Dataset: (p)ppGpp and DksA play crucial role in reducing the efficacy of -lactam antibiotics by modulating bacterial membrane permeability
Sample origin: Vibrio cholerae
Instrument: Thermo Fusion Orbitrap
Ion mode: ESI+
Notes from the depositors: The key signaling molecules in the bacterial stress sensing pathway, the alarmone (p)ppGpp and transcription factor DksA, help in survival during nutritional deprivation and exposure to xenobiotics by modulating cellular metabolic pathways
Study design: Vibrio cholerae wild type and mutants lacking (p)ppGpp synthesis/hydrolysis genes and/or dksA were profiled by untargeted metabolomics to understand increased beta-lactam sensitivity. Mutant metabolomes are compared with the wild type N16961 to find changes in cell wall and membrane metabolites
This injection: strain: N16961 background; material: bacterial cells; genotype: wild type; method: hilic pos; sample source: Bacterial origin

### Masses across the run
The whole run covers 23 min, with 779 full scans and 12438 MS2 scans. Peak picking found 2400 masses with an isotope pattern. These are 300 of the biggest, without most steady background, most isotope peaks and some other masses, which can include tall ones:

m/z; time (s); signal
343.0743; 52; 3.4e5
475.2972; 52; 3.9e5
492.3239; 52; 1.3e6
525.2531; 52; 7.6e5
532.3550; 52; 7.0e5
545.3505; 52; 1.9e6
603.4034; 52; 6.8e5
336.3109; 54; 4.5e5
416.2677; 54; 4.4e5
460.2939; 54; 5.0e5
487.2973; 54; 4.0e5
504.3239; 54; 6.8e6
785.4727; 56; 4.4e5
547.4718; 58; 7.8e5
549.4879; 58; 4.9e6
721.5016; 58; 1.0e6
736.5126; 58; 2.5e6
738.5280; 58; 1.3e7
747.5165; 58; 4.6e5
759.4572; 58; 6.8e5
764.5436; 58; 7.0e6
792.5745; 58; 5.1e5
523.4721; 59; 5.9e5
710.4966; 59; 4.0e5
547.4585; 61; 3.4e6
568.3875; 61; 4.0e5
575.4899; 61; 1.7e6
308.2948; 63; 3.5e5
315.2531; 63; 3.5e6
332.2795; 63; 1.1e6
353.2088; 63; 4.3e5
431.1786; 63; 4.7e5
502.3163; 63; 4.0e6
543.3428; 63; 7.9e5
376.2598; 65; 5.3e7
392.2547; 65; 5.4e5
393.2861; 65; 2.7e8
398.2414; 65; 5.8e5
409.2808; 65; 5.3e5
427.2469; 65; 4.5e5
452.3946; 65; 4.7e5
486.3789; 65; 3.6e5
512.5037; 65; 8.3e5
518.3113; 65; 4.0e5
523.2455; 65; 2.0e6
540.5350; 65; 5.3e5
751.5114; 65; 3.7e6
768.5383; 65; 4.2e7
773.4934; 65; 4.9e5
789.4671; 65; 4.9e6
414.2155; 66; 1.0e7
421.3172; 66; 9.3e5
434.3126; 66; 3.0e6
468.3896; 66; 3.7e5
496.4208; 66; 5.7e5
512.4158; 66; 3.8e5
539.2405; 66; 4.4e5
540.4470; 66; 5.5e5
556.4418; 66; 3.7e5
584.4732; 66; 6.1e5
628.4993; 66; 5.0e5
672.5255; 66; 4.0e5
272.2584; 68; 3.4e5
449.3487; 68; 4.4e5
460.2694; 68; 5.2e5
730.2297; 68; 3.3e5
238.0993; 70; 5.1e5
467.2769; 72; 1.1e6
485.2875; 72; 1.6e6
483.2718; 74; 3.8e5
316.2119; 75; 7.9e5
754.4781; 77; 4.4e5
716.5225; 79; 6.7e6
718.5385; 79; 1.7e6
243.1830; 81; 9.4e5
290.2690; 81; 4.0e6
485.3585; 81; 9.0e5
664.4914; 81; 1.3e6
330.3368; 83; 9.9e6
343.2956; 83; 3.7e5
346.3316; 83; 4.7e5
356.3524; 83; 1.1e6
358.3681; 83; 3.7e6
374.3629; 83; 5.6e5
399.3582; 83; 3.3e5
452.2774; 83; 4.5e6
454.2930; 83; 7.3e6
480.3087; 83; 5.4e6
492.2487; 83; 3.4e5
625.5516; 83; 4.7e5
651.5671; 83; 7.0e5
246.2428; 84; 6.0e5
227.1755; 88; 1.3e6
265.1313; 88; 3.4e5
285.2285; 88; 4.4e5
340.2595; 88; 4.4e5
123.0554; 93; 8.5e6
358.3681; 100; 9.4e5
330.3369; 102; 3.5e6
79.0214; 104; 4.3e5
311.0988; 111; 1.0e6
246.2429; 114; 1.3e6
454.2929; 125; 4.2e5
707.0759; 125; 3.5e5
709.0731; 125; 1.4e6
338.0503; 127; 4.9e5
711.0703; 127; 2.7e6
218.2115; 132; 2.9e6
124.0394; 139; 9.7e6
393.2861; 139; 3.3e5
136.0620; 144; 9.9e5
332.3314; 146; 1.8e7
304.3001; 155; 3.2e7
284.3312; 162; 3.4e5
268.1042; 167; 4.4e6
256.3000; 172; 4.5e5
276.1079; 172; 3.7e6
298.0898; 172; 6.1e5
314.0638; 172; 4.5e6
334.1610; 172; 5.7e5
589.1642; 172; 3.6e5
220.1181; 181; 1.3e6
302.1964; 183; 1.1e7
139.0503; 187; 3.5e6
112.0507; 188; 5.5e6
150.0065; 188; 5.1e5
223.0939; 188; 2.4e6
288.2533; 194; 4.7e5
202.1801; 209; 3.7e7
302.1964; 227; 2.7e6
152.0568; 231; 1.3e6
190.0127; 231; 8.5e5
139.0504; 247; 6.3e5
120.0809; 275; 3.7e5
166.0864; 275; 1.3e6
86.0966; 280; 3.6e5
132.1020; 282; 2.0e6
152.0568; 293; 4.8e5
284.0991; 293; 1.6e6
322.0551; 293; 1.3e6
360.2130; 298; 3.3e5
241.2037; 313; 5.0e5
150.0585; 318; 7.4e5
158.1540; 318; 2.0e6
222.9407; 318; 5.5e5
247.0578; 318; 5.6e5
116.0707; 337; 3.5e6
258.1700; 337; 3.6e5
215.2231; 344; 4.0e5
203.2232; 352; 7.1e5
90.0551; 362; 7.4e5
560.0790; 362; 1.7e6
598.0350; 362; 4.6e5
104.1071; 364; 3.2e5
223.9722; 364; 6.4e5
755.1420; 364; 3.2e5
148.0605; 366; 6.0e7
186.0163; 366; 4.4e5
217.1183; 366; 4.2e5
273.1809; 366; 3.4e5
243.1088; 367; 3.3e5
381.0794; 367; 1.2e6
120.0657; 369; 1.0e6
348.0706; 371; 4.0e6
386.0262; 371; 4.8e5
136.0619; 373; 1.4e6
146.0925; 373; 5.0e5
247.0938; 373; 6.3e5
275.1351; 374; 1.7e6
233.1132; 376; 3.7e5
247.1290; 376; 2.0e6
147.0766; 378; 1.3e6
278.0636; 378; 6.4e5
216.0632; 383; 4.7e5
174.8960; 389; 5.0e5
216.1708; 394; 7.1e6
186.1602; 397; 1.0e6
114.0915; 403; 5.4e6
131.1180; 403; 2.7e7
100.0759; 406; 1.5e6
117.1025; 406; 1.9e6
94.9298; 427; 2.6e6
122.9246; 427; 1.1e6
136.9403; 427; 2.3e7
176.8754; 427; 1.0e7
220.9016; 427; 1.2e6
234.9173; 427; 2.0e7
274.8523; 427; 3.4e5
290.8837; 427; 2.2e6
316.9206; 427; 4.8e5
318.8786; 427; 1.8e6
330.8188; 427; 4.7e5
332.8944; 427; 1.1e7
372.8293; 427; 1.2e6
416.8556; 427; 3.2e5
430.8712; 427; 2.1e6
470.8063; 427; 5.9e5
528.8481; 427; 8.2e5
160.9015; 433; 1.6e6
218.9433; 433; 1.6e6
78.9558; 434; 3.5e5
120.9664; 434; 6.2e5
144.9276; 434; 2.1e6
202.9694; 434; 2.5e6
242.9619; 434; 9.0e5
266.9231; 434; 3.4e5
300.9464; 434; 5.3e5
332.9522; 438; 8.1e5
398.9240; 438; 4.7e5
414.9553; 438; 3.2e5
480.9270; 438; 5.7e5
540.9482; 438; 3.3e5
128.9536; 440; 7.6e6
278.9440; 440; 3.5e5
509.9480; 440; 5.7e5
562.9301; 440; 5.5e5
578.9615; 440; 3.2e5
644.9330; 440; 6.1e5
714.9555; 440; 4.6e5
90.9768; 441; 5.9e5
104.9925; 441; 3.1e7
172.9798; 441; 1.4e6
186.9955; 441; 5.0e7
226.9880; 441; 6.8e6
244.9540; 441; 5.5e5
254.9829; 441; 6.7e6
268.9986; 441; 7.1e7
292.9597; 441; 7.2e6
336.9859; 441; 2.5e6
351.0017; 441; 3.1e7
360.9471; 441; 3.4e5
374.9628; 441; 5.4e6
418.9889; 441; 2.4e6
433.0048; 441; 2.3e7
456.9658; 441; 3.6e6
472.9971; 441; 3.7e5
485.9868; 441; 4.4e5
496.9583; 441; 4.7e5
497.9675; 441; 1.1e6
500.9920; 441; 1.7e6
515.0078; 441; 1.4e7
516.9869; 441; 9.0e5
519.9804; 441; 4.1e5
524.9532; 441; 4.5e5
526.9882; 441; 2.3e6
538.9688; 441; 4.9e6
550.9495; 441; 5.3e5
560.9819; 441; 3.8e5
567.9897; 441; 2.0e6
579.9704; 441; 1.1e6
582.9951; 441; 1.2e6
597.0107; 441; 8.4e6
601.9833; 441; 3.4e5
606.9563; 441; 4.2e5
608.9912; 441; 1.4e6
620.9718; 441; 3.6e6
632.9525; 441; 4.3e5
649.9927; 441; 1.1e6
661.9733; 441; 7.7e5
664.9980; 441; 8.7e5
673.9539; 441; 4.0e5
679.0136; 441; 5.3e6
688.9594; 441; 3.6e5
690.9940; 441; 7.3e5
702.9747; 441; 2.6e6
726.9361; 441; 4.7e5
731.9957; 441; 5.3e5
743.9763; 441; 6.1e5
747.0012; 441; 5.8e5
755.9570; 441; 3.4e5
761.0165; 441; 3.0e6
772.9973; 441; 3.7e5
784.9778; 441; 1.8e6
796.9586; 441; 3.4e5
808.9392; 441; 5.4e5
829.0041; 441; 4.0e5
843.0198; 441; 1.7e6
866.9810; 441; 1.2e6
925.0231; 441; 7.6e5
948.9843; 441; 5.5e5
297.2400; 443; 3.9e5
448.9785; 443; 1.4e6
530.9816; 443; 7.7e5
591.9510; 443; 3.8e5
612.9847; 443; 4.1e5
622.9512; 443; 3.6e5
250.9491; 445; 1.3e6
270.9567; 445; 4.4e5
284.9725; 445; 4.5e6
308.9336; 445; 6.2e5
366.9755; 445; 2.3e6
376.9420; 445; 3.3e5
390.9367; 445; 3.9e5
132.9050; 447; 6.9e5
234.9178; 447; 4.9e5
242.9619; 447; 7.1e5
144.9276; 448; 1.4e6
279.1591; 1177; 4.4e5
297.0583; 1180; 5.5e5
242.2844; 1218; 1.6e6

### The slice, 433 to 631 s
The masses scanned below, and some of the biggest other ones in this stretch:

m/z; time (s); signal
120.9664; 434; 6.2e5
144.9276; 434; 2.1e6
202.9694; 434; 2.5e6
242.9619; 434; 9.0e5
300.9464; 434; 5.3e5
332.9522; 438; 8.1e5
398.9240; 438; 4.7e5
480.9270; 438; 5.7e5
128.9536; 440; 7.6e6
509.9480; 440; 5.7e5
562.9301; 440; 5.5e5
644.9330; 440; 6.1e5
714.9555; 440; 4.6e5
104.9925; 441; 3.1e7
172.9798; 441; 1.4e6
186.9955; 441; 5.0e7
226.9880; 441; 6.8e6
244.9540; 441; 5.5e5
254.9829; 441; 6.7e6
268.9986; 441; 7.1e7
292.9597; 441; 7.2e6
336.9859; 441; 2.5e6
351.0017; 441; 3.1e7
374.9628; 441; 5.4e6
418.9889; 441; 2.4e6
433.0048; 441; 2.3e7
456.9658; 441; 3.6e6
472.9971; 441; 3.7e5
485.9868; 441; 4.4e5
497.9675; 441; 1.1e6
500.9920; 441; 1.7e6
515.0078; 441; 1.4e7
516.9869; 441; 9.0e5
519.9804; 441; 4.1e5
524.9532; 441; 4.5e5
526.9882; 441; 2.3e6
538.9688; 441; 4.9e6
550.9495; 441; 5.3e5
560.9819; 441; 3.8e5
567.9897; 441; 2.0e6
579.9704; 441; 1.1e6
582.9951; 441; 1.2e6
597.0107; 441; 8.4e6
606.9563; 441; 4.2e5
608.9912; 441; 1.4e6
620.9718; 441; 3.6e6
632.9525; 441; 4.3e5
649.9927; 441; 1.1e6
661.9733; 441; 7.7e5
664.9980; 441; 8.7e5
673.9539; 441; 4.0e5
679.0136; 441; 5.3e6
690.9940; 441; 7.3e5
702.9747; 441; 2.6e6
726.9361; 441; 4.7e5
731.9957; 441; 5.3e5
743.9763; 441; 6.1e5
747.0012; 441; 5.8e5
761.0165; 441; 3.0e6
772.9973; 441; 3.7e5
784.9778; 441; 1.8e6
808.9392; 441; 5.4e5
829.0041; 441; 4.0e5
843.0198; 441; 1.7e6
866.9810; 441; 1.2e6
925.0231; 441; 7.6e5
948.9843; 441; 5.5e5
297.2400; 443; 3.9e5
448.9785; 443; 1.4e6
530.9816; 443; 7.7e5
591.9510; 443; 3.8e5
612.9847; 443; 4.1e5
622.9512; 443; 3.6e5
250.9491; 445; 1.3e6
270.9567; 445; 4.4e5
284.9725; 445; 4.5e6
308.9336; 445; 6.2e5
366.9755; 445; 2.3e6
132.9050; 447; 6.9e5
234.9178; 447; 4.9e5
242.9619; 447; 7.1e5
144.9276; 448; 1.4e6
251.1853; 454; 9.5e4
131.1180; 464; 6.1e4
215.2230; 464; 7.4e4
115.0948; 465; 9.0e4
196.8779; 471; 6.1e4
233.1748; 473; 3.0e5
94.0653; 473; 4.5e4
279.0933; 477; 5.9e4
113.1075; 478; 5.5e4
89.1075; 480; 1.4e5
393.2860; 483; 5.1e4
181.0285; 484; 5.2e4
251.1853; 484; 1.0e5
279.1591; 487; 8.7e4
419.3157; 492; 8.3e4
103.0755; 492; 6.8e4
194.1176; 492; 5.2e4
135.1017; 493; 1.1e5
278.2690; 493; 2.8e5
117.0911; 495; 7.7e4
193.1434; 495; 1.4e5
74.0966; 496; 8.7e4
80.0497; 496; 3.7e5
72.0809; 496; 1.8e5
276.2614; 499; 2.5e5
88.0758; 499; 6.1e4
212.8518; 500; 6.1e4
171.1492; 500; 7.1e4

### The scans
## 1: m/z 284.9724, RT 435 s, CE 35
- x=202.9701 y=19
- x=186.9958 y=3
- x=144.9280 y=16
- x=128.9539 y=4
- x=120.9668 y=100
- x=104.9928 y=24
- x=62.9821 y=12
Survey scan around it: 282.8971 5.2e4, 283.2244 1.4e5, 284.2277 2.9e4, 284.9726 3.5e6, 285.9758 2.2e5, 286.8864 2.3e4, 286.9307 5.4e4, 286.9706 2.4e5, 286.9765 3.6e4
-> Likely inorganic or metal-containing ion. Estimated probability 0.80.

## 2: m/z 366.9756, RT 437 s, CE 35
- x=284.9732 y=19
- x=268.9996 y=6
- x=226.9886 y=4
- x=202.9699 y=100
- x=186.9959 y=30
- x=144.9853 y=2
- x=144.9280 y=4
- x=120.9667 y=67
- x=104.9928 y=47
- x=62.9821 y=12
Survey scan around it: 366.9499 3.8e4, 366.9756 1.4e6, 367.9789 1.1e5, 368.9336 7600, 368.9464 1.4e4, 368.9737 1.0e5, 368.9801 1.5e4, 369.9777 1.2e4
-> Likely salt cluster ion: C6H12O10PNa4+. Estimated probability 0.93.

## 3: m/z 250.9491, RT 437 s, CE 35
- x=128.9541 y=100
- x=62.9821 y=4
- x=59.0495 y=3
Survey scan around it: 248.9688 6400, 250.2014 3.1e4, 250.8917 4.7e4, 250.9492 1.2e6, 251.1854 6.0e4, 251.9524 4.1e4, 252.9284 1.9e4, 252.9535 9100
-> Likely inorganic or metal-containing ion. Estimated probability 0.80.

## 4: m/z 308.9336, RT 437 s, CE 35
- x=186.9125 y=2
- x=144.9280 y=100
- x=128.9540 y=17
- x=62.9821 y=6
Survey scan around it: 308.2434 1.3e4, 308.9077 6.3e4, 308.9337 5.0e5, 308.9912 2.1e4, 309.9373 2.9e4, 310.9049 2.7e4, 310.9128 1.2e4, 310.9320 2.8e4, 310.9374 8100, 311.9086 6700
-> Likely inorganic or metal-containing ion. Estimated probability 0.80.

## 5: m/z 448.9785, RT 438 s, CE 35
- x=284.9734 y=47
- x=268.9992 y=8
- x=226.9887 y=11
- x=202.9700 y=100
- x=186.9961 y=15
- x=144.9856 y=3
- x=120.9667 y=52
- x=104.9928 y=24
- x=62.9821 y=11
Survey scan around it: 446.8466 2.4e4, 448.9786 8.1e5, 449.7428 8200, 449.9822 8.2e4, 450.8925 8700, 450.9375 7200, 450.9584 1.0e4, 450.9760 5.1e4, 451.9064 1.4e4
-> Likely inorganic or metal-containing ion. Estimated probability 0.80.

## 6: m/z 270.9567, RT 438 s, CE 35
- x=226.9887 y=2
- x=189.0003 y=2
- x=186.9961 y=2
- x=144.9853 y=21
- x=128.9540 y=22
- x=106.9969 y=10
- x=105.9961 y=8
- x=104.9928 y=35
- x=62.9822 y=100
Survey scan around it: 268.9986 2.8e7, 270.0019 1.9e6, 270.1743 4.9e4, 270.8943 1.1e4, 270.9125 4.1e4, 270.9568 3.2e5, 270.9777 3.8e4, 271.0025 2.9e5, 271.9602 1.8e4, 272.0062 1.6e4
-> Likely salt cluster ion: C5H7O6Na3K+. Estimated probability 0.96. The spectrum may be mixed.

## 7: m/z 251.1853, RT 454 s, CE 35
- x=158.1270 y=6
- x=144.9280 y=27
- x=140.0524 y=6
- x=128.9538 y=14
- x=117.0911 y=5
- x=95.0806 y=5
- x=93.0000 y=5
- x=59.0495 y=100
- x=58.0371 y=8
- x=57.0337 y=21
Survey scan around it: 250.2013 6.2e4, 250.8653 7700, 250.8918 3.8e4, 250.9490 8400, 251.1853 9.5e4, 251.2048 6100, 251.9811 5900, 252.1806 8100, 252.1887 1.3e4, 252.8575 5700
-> Ion C12H27O5+, likely [M+H]+ of C12H26O5; structure open. Estimated probability 0.96. Class: Organooxygen compounds.
Peak assignments: 117.0911 C6H13O2+; 59.0495 C3H7O+; 57.0337 C3H5O+
Structure candidates for C12H26O5 [M+H]+, most likely first: Tetrapropylene glycol, CC(O)COC(C)COC(C)COC(C)CO (0.45); CC(O)COC(C)COCC(C)OCC(C)O (0.07); 3-[3-[3-(3-hydroxypropoxy)propoxy]propoxy]propan-1-ol, OCCCOCCCOCCCOCCCO (0.06); not listed (0.42)

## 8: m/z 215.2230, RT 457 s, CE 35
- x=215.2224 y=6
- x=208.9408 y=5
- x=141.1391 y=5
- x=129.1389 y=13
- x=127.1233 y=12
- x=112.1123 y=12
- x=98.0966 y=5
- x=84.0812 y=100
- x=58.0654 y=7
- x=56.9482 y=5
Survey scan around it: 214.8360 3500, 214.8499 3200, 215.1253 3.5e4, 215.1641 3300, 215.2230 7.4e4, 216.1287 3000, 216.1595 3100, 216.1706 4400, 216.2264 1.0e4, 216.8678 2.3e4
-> Ion C11H27N4+, likely [M+H]+ of C11H26N4; structure open. Estimated probability 0.97. Class: Organonitrogen compounds.
Peak assignments: 215.2224 precursor; 141.1391 C8H17N2+ loss of C3H10N2; 129.1389 C7H17N2+ loss of C4H10N2; 127.1233 C7H15N2+ loss of C4H12N2; 112.1123 C7H14N+; 98.0966 C6H12N+; 84.0812 C5H10N+; 58.0654 C3H8N+
Structure candidates for C11H26N4 [M+H]+, most likely first: C=NCCCNCCCCNCCCN (0.23); 1,4,8,12-tetrazacyclopentadecane, C1CNCCCNCCNCCCNC1 (0.06); 1,4,7,11-tetrazacyclopentadecane, C1CCNCCNCCNCCCNC1 (0.04); not listed (0.67)

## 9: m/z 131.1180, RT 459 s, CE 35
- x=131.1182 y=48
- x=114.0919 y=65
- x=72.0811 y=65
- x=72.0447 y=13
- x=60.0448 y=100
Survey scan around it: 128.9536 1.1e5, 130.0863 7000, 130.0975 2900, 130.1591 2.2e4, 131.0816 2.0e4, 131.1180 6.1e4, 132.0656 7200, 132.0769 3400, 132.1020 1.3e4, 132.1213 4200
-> Ion C6H15N2O+, likely [M+H]+ of C6H14N2O; structure open. Estimated probability 0.99. Class: Carboxylic acids and derivatives.
Peak assignments: 131.1182 precursor; 114.0919 C6H12NO+ loss of NH3; 72.0811 C4H10N+ loss of C2H5NO; 72.0447 C3H6NO+ loss of C3H9N; 60.0448 C2H6NO+ loss of C4H9N

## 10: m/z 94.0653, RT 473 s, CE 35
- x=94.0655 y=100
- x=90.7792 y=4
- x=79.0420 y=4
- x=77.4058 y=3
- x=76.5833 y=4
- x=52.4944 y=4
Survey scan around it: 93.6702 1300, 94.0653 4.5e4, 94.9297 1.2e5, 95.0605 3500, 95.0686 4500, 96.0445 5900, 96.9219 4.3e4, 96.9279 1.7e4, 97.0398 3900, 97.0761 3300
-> Ion formula C6H8N+; adduct and structure open. This scan alone may not settle the call.

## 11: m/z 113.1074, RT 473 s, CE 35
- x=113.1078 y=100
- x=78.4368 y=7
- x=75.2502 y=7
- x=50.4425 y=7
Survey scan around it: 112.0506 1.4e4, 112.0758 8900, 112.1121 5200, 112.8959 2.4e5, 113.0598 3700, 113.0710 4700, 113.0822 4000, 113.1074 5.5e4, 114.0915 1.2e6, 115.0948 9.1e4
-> Ion formula C6H13N2+; adduct and structure open. This scan alone may not settle the call. The spectrum may be mixed.

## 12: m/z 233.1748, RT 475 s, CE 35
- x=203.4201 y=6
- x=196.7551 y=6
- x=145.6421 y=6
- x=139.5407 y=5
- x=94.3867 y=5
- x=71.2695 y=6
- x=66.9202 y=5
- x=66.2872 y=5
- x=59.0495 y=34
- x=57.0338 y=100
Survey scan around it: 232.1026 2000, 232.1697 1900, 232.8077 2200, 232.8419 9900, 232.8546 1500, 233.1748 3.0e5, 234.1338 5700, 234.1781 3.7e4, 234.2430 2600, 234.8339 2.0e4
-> Ion formula C12H25O4+; adduct and structure open. Estimated probability 0.96.
Peak assignments: 59.0495 C3H7O+; 57.0338 C3H5O+
Structure candidates, most likely first: CC=COCC(C)OCC(C)OCC(C)O as [M+H]+ (0.04); CC=COC(C)COCC(C)OCC(C)O as [M+H]+ (in silico) (0.03); Tetrapropylene glycol, CC(O)COC(C)COC(C)COC(C)CO as [M+H-H2O]+ (0.03); not listed (0.90)

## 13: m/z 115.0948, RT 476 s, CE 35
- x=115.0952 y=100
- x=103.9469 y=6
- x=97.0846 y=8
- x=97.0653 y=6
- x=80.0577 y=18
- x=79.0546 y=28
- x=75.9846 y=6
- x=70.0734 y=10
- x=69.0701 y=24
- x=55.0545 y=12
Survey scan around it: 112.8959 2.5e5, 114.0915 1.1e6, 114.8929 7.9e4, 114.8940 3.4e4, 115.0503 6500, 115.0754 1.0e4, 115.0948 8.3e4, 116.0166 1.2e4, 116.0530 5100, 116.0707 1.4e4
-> [M+H]+ of C6H11NO; best candidate, uncertain: Caprolactam, OC1=NCCCCC1. The selected precursor is its M+1 isotope peak. Estimated probability 0.68. The spectrum may be mixed.

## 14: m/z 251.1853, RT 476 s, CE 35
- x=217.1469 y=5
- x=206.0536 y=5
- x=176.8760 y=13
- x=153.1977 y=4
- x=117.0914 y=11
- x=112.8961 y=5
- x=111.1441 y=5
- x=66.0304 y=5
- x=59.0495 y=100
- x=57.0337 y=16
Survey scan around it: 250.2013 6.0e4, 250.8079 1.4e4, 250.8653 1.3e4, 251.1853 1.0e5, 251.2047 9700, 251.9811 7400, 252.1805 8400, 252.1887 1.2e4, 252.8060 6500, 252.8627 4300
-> Ion C12H27O5+, likely [M+H]+ of C12H26O5; structure open. Estimated probability 0.90. Class: Organooxygen compounds. This scan alone may not settle the call.
Peak assignments: 117.0914 C6H13O2+; 59.0495 C3H7O+; 57.0337 C3H5O+
Structure candidates for C12H26O5 [M+H]+, most likely first: Tetrapropylene glycol, CC(O)COC(C)COC(C)COC(C)CO (0.36); CC(O)COC(C)COCC(C)OCC(C)O (0.05); 3-[3-[3-(3-hydroxypropoxy)propoxy]propoxy]propan-1-ol, OCCCOCCCOCCCOCCCO (0.05); not listed (0.54)

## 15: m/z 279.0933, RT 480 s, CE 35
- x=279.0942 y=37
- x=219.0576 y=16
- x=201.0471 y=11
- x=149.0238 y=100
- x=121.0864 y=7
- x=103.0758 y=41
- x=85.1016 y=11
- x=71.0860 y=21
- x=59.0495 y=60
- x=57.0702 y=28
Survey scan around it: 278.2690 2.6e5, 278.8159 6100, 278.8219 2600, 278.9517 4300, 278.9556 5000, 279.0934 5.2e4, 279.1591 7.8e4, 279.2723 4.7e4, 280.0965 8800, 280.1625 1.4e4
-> Ion formula probably C18H16OP+. The spectrum may be mixed.

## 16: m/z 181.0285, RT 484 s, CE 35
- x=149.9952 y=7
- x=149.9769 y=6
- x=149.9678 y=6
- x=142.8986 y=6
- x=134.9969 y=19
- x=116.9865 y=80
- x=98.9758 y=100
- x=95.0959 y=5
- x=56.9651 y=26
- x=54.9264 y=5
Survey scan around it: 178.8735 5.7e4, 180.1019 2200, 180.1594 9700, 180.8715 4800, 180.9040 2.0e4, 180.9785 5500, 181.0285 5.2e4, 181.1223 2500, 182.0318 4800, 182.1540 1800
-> Likely inorganic or metal-containing ion. Estimated probability 0.80.

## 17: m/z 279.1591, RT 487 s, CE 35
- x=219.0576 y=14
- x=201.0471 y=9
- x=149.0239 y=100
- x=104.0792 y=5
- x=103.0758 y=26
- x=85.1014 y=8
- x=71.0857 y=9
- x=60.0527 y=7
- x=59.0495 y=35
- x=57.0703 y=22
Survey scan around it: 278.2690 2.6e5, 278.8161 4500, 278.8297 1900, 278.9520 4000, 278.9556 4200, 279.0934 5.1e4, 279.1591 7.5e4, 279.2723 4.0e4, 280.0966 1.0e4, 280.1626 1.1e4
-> Ion C16H23O4+, likely [M+H]+ of C16H22O4; structure open. Estimated probability 0.78. Class: Benzene and substituted derivatives. The spectrum may be mixed.
Peak assignments: 149.0239 C8H5O3+; 103.0758 C5H11O2+; 85.1014 C6H13+; 71.0857 C5H11+; 59.0495 C3H7O+; 57.0703 C4H9+
Structure candidates for C16H22O4 [M+H]+, most likely first: Diisobutyl phthalate, CC(C)COC(=O)c1ccccc1C(=O)OCC(C)C (0.16); Octyl hydrogen phthalate, CCCCCCCCOC(=O)c1ccccc1C(=O)O (0.07); Dibutyl phthalate, CCCCOC(=O)c1ccccc1C(=O)OCCCC (0.06); not listed (0.71)

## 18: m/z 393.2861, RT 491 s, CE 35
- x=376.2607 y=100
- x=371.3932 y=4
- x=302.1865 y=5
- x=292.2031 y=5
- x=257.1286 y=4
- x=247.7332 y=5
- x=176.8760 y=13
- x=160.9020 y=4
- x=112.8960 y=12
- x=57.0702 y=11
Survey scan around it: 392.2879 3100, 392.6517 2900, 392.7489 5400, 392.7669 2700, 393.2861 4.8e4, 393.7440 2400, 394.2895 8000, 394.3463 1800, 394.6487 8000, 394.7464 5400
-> [M+NH4]+ of C21H33N3O3; best candidate, uncertain: CC(C)(C)C(=O)Nc1cc(NC(=O)C(C)(C)C)cc(NC(=O)C(C)(C)C)c1. Estimated probability 0.55. Class: Benzene and substituted derivatives. This scan alone may not settle the call.
Peak assignments: 376.2607 C21H34N3O3+ loss of NH3; 292.2031 C16H26N3O2+; 57.0702 C4H9+
Structure candidates for C21H33N3O3 [M+NH4]+, most likely first: CC(C)(C)C(=O)Nc1cc(NC(=O)C(C)(C)C)cc(NC(=O)C(C)(C)C)c1 (0.55); not listed (0.45)

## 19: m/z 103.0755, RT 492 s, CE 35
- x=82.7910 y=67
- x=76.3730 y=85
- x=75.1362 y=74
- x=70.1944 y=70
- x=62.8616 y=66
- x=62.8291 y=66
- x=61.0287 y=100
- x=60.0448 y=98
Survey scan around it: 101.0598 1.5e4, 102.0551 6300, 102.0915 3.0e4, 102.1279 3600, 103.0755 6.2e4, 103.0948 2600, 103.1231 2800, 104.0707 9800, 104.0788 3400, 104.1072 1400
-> Ion C5H11O2+, likely [M+H]+ of C5H10O2; structure open. Much of the strong signal is not assigned to this ion.

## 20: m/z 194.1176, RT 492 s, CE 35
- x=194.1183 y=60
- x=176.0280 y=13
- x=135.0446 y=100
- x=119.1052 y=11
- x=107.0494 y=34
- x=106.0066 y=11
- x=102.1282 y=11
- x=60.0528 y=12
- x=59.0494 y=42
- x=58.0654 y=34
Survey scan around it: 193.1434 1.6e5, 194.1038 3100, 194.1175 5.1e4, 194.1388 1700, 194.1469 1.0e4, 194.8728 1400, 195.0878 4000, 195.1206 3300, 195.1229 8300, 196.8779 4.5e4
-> Ion formula C11H16NO2+; adduct and structure open. Estimated probability 1.00.
Peak assignments: 194.1183 precursor; 135.0446 C8H7O2+ loss of C3H9N; 107.0494 C7H7O+ loss of C4H9NO; 59.0494 C3H7O+; 58.0654 C3H8N+
Structure candidates for C11H16NO2 [M]+, most likely first: (4-carboxyphenyl)methyl-trimethylazanium, C[N+](C)(C)Cc1ccc(C(=O)O)cc1 (0.33); not listed (0.67)

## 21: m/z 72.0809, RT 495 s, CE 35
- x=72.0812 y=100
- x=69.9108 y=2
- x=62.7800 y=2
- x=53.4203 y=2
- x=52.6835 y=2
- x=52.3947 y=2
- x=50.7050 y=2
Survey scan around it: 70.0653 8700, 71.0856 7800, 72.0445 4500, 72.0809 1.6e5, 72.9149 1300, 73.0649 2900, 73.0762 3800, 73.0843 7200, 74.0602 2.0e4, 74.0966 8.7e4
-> Ion formula probably C4H10N+. Another ion of the same compound would help confirm this.

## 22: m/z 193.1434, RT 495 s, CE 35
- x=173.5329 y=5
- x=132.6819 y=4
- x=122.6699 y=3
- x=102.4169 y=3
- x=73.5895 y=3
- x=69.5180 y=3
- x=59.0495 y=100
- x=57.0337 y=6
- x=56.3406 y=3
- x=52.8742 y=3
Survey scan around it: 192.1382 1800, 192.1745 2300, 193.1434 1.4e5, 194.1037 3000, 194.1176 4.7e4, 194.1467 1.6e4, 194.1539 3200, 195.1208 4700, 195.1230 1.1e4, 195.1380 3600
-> Ion C9H21O4+, likely [M+H]+ of C9H20O4; structure open. Estimated probability 0.97. Class: Organooxygen compounds.
Peak assignments: 59.0495 C3H7O+; 57.0337 C3H5O+
Structure candidates for C9H20O4 [M+H]+, most likely first: 2-[2-(2-hydroxypropoxy)propoxy]propan-1-ol, CC(O)COC(C)COC(C)CO (0.19); 1-[2-(2-hydroxypropoxy)propoxy]propan-2-ol, CC(O)COCC(C)OCC(C)O (0.10); 3-[3-(3-hydroxypropoxy)propoxy]propan-1-ol, OCCCOCCCOCCCO (0.07); not listed (0.64)

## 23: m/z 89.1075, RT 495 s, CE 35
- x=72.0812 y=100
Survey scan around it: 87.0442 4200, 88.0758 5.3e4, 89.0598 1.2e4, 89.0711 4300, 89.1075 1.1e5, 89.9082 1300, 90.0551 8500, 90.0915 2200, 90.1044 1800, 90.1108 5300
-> Ion C4H13N2+, likely [M+H]+ of C4H12N2; structure open. Estimated probability 0.77. Class: Organonitrogen compounds.
Peak assignments: 72.0812 C4H10N+ loss of NH3
Structure candidates for C4H12N2 [M+H]+, most likely first: Putrescine, NCCCCN (0.15); 1,1-Dimethylethylenediamine, CN(C)CCN (0.04); N-Ethylethylenediamine, CCNCCN (0.04); not listed (0.77)

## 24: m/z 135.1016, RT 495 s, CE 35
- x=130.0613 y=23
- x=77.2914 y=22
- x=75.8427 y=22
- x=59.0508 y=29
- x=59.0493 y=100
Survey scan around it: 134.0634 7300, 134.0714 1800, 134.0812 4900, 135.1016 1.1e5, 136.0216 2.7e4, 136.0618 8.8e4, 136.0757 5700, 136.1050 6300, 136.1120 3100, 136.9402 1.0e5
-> Ion C6H15O3+, likely [M+H]+ of C6H14O3; structure open. Estimated probability 0.83.
Peak assignments: 59.0493 C3H7O+ loss of C3H8O2
Structure candidates for C6H14O3 [M+H]+, most likely first: 1,2,6-Hexanetriol, OCCCCC(O)CO (0.35); Diglyme, COCCOCCOC (0.15); poly(propylene glycol) macromolecule, CC(O)COC(C)CO (0.07); not listed (0.43)

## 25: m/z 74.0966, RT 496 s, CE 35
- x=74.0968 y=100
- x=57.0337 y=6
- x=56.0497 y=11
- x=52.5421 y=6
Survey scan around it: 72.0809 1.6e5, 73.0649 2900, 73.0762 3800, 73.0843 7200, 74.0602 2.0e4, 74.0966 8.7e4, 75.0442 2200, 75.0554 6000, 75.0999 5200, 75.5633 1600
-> Ion formula C4H12N+; adduct and structure open.

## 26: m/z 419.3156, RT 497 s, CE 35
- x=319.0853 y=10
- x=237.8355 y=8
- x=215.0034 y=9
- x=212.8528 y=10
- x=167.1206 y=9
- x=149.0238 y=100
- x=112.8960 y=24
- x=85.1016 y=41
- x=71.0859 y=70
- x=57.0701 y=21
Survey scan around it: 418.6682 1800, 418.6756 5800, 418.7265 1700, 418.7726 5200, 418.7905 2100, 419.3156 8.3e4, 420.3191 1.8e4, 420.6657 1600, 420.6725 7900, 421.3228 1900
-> Tentatively Diisononyl phthalate, CC(C)CCCCCCOC(=O)c1ccccc1C(=O)OCCCCCCC(C)C or a related isomer (C26H42O4, [M+H]+). Estimated probability 0.54. Class: Benzene and substituted derivatives. This scan alone may not settle the call.
Peak assignments: 149.0238 C8H5O3+; 85.1016 C6H13+; 71.0859 C5H11+; 57.0701 C4H9+

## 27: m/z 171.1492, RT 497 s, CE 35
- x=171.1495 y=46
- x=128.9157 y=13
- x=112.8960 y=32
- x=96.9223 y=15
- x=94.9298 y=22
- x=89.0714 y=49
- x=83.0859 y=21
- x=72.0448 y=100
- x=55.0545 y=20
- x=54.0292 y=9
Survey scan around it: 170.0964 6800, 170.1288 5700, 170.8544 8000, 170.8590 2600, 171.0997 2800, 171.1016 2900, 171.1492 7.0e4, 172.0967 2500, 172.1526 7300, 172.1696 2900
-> [M+H]+ of C9H18N2O; best candidate, uncertain: 3-Cyclohexyl-1,1-dimethylurea, CN(C)C(=O)NC1CCCCC1. Estimated probability 0.60.
Peak assignments: 171.1495 precursor; 89.0714 C3H9N2O+ loss of C6H10; 83.0859 C6H11+ loss of C3H8N2O; 72.0448 C3H6NO+ loss of C6H13N; 55.0545 C4H7+
Structure candidates for C9H18N2O [M+H]+, most likely first: 3-Cyclohexyl-1,1-dimethylurea, CN(C)C(=O)NC1CCCCC1 (0.60); N,N,4,4,6-pentamethyl-5,6-dihydro-1,3-oxazin-2-amine, CC1CC(C)(C)N=C(N(C)C)O1 (0.05); not listed (0.35)

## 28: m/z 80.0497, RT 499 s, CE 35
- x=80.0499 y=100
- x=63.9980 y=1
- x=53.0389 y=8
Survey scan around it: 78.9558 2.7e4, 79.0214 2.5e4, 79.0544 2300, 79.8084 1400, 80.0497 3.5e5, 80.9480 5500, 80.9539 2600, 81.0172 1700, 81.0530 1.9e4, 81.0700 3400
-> Ion formula C5H6N+; adduct and structure open. Possibly formed in the source. Estimated probability 0.98.
Peak assignments: 80.0499 precursor; 53.0389 C4H5+ loss of HCN

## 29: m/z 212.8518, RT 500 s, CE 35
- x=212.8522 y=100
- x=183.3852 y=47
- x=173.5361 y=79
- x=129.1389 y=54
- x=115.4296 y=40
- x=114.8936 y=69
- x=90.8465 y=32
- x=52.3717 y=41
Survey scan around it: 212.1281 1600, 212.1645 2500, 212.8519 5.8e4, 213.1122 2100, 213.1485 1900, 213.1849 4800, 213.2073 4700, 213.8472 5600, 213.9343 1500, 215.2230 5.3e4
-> Likely inorganic or metal-containing ion. This scan alone may not settle the call. Estimated probability 0.78.

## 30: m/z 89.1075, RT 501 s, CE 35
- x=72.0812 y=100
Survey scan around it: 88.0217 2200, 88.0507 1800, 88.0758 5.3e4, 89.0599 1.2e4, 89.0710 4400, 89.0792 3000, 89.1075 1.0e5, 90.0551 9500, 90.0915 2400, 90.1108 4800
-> [M+H]+ of C4H12N2, probably Putrescine, NCCCCN. Estimated probability 0.76. Class: Organonitrogen compounds.
Peak assignments: 72.0812 C4H10N+ loss of NH3
Structure candidates for C4H12N2 [M+H]+, most likely first: Putrescine, NCCCCN (0.76); not listed (0.24)

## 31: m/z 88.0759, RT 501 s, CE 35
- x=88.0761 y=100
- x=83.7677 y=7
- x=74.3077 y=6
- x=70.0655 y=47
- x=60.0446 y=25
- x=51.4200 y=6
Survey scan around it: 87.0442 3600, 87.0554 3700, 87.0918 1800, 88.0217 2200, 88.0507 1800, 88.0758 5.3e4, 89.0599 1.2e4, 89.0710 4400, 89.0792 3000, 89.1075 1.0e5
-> Ion C4H10NO+, likely [M+H]+ of C4H9NO; structure open. Estimated probability 0.98.
Peak assignments: 88.0761 precursor; 70.0655 C4H8N+ loss of H2O; 60.0446 C2H6NO+ loss of C2H4

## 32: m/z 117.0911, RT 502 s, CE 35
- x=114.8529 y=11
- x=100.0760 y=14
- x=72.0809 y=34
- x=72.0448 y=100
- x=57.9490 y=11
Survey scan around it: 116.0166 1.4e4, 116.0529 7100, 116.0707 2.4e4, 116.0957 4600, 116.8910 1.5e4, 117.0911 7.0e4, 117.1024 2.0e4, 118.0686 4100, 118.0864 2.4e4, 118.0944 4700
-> Ion C6H13O2+, likely [M+H]+ of C6H12O2; structure open. Much of the strong signal is not assigned to this ion.

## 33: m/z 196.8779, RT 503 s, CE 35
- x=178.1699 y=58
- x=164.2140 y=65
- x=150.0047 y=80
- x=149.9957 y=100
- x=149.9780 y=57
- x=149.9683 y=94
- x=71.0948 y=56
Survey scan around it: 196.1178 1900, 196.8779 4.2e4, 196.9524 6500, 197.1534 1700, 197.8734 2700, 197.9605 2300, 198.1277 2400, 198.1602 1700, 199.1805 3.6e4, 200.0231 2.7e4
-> Likely inorganic or metal-containing ion. This scan alone may not settle the call. Estimated probability 0.78.

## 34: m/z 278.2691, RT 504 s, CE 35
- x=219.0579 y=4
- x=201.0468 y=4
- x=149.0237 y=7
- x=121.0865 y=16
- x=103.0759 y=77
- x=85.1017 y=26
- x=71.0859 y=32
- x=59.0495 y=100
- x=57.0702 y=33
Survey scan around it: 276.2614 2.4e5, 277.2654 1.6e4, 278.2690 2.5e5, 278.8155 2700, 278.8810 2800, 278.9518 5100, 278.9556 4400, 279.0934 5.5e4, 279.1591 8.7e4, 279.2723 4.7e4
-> Tentatively 1-[2-(2-methoxyethoxy)ethoxy]decane, CCCCCCCCCCOCCOCCOC or a related isomer (C15H32O3, [M+NH4]+). Estimated probability 0.52. Class: Organooxygen compounds.
Peak assignments: 121.0865 C5H13O3+; 103.0759 C5H11O2+; 85.1017 C6H13+; 71.0859 C5H11+; 59.0495 C3H7O+; 57.0702 C4H9+

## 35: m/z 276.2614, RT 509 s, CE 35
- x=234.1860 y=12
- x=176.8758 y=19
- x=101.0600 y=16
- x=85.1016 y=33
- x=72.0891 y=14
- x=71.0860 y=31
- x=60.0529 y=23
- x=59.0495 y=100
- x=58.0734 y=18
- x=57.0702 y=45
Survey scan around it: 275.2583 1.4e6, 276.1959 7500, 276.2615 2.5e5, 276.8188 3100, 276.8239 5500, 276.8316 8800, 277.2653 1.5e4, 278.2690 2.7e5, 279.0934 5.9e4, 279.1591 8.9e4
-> Ion C16H35O3+, likely [M+H]+ of C16H34O3; structure open. The selected precursor is its M+1 isotope peak. Estimated probability 0.92.

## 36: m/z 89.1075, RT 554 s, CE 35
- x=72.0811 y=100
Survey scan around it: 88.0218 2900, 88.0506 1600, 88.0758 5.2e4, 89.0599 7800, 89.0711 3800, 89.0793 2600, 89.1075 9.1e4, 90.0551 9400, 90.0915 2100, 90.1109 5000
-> Best structure, with high confidence: Putrescine, NCCCCN (C4H12N2, [M+H]+). Estimated probability 0.91. Class: Organonitrogen compounds.
Peak assignments: 72.0811 C4H10N+ loss of NH3
Structure candidates for C4H12N2 [M+H]+, most likely first: Putrescine, NCCCCN (0.91); not listed (0.09)

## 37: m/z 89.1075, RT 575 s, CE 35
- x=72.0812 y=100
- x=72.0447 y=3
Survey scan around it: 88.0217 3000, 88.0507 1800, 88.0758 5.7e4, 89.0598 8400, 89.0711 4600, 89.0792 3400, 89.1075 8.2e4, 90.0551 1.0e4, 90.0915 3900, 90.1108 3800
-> Ion C4H13N2+, likely [M+H]+ of C4H12N2; structure open. Estimated probability 0.83. Class: Organonitrogen compounds.
Peak assignments: 72.0812 C4H10N+ loss of NH3
Structure candidates for C4H12N2 [M+H]+, most likely first: Putrescine, NCCCCN (0.37); 1,1-Dimethylethylenediamine, CN(C)CCN (0.04); N-Ethylethylenediamine, CCNCCN (0.03); not listed (0.56)

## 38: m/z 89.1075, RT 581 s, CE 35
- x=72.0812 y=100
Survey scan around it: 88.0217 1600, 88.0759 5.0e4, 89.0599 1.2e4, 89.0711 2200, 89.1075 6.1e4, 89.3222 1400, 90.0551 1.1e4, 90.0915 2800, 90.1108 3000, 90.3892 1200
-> Ion formula probably C4H13N2+. Estimated probability 0.73. Class: Organonitrogen compounds.
Peak assignments: 72.0812 C4H10N+ loss of NH3
Structure candidates for C4H12N2 [M+H]+, most likely first: Putrescine, NCCCCN (0.14); 1,1-Dimethylethylenediamine, CN(C)CCN (0.05); N-Ethylethylenediamine, CCNCCN (0.04); not listed (0.77)

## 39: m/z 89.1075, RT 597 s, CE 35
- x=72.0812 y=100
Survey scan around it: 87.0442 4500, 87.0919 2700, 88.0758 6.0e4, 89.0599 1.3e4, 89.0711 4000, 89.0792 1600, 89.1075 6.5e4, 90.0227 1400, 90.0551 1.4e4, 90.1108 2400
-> Ion C4H13N2+, likely [M+H]+ of C4H12N2; structure open. Estimated probability 0.87. Class: Organonitrogen compounds.
Peak assignments: 72.0812 C4H10N+ loss of NH3
Structure candidates for C4H12N2 [M+H]+, most likely first: Putrescine, NCCCCN (0.15); 1,1-Dimethylethylenediamine, CN(C)CCN (0.04); N'-methylpropane-1,3-diamine, CNCCCN (0.04); N-Ethylethylenediamine, CCNCCN (0.03); not listed (0.74)

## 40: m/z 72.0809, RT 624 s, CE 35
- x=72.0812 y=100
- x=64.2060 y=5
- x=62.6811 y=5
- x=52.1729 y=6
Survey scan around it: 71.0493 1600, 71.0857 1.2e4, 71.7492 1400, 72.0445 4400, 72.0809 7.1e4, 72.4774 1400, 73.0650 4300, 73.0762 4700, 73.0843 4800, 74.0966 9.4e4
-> Ion formula probably C4H10N+. Another ion of the same compound would help confirm this.

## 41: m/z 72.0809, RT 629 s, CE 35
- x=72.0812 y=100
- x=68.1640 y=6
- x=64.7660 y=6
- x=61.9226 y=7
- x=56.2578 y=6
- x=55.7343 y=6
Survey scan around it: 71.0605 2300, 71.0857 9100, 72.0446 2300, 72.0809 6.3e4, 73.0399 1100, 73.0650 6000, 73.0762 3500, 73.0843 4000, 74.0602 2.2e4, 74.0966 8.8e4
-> Ion formula probably C4H10N+. Another ion of the same compound would help confirm this.

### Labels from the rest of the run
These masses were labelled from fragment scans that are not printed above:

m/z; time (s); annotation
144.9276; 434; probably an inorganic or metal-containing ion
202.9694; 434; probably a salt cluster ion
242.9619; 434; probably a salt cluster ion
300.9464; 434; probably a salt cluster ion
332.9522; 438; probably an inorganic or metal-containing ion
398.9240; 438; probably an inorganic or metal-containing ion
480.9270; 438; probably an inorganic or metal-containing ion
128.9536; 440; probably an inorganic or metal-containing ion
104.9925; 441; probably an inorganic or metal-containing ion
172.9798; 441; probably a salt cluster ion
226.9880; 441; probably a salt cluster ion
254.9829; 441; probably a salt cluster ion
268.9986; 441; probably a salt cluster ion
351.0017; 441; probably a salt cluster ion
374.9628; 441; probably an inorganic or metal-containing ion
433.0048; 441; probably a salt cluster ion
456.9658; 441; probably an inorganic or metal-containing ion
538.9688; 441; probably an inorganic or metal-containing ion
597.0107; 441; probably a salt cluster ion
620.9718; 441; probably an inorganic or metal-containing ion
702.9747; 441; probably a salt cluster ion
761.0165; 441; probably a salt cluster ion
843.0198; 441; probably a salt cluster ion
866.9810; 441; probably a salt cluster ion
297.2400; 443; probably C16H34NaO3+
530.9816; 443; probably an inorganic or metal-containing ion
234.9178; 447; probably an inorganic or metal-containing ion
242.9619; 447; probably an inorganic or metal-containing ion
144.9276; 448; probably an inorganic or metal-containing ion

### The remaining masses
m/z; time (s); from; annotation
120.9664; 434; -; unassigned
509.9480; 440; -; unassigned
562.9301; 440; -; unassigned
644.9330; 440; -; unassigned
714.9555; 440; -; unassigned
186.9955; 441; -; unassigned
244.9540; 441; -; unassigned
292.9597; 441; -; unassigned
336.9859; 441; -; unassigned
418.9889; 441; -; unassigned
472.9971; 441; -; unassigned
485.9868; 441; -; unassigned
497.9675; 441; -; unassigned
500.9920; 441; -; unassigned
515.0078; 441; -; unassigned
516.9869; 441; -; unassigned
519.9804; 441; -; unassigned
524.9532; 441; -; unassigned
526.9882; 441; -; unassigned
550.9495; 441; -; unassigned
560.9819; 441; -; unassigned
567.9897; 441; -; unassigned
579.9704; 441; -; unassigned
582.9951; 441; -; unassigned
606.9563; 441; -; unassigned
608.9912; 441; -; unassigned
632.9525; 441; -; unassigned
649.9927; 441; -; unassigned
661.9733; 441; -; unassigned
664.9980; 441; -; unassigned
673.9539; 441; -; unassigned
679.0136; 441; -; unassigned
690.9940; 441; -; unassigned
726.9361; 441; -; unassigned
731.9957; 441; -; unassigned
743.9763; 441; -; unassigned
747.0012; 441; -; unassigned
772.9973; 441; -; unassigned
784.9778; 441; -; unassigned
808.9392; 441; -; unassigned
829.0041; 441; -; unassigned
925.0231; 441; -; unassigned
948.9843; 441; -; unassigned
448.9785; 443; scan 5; probably an inorganic or metal-containing ion
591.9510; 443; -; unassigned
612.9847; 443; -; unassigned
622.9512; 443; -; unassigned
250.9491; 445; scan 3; probably an inorganic or metal-containing ion
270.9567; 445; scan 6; probably a salt cluster ion
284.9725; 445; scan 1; probably an inorganic or metal-containing ion
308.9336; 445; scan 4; probably an inorganic or metal-containing ion
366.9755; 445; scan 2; probably a salt cluster ion
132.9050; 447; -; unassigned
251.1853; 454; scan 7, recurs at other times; probably C12H26O5 [M+H]+ (perhaps background, or a peak's tail)
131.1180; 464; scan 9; probably C6H14N2O [M+H]+
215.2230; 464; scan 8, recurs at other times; probably C11H26N4 [M+H]+ (perhaps background, or a peak's tail)
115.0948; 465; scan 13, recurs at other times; perhaps an isotope peak of C6H12NO+ (perhaps background, or a peak's tail)
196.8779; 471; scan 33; probably an inorganic or metal-containing ion
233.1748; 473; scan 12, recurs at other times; C12H25O4+ (perhaps background, or a peak's tail)
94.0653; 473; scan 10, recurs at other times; probably C6H8N+ (perhaps background, or a peak's tail)
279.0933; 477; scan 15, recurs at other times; tentatively C18H16OP+ (the spectrum may be mixed) (perhaps background, or a peak's tail)
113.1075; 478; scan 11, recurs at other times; probably C6H13N2+ (the spectrum may be mixed) (perhaps background, or a peak's tail)
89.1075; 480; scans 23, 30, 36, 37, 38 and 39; likely Putrescine, C4H12N2 [M+H]+
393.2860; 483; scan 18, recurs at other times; tentatively CC(C)(C)C(=O)Nc1cc(NC(=O)C(C)(C)C)cc(NC(=O)C(C)(C)C)c1, C21H33N3O3 [M+NH4]+, usually a lab contaminant (perhaps background, or a peak's tail)
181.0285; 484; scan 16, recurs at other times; probably an inorganic or metal-containing ion (perhaps background, or a peak's tail)
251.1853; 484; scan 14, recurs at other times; probably C12H26O5 [M+H]+ (perhaps background, or a peak's tail)
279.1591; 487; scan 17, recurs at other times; probably C16H22O4 [M+H]+ (the spectrum may be mixed) (perhaps background, or a peak's tail)
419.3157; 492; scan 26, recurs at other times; tentatively Diisononyl phthalate or an isomer, C26H42O4 [M+H]+, usually a lab contaminant (perhaps background, or a peak's tail)
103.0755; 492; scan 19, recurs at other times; probably C5H10O2 [M+H]+ (the spectrum may be mixed) (perhaps background, or a peak's tail)
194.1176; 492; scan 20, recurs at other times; C11H16NO2+ (perhaps background, or a peak's tail)
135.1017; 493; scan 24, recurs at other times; probably C6H14O3 [M+H]+ (perhaps background, or a peak's tail)
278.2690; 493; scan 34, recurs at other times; tentatively 1-[2-(2-methoxyethoxy)ethoxy]decane or an isomer, C15H32O3 [M+NH4]+, usually a lab contaminant (perhaps background, or a peak's tail)
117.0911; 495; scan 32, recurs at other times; probably C6H12O2 [M+H]+ (the spectrum may be mixed) (perhaps background, or a peak's tail)
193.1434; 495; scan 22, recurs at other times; probably C9H20O4 [M+H]+ (perhaps background, or a peak's tail)
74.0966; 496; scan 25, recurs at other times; probably C4H12N+ (perhaps background, or a peak's tail)
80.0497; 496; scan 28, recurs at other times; C5H6N+ (perhaps background, or a peak's tail)
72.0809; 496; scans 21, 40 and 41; tentatively C4H10N+
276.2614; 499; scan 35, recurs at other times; perhaps an isotope peak of C16H35O3+ (perhaps background, or a peak's tail)
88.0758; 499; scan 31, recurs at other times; probably C4H9NO [M+H]+ (perhaps background, or a peak's tail)
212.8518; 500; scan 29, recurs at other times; probably an inorganic or metal-containing ion (perhaps background, or a peak's tail)
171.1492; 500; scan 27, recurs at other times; tentatively 3-Cyclohexyl-1,1-dimethylurea, C9H18N2O [M+H]+ (perhaps background, or a peak's tail)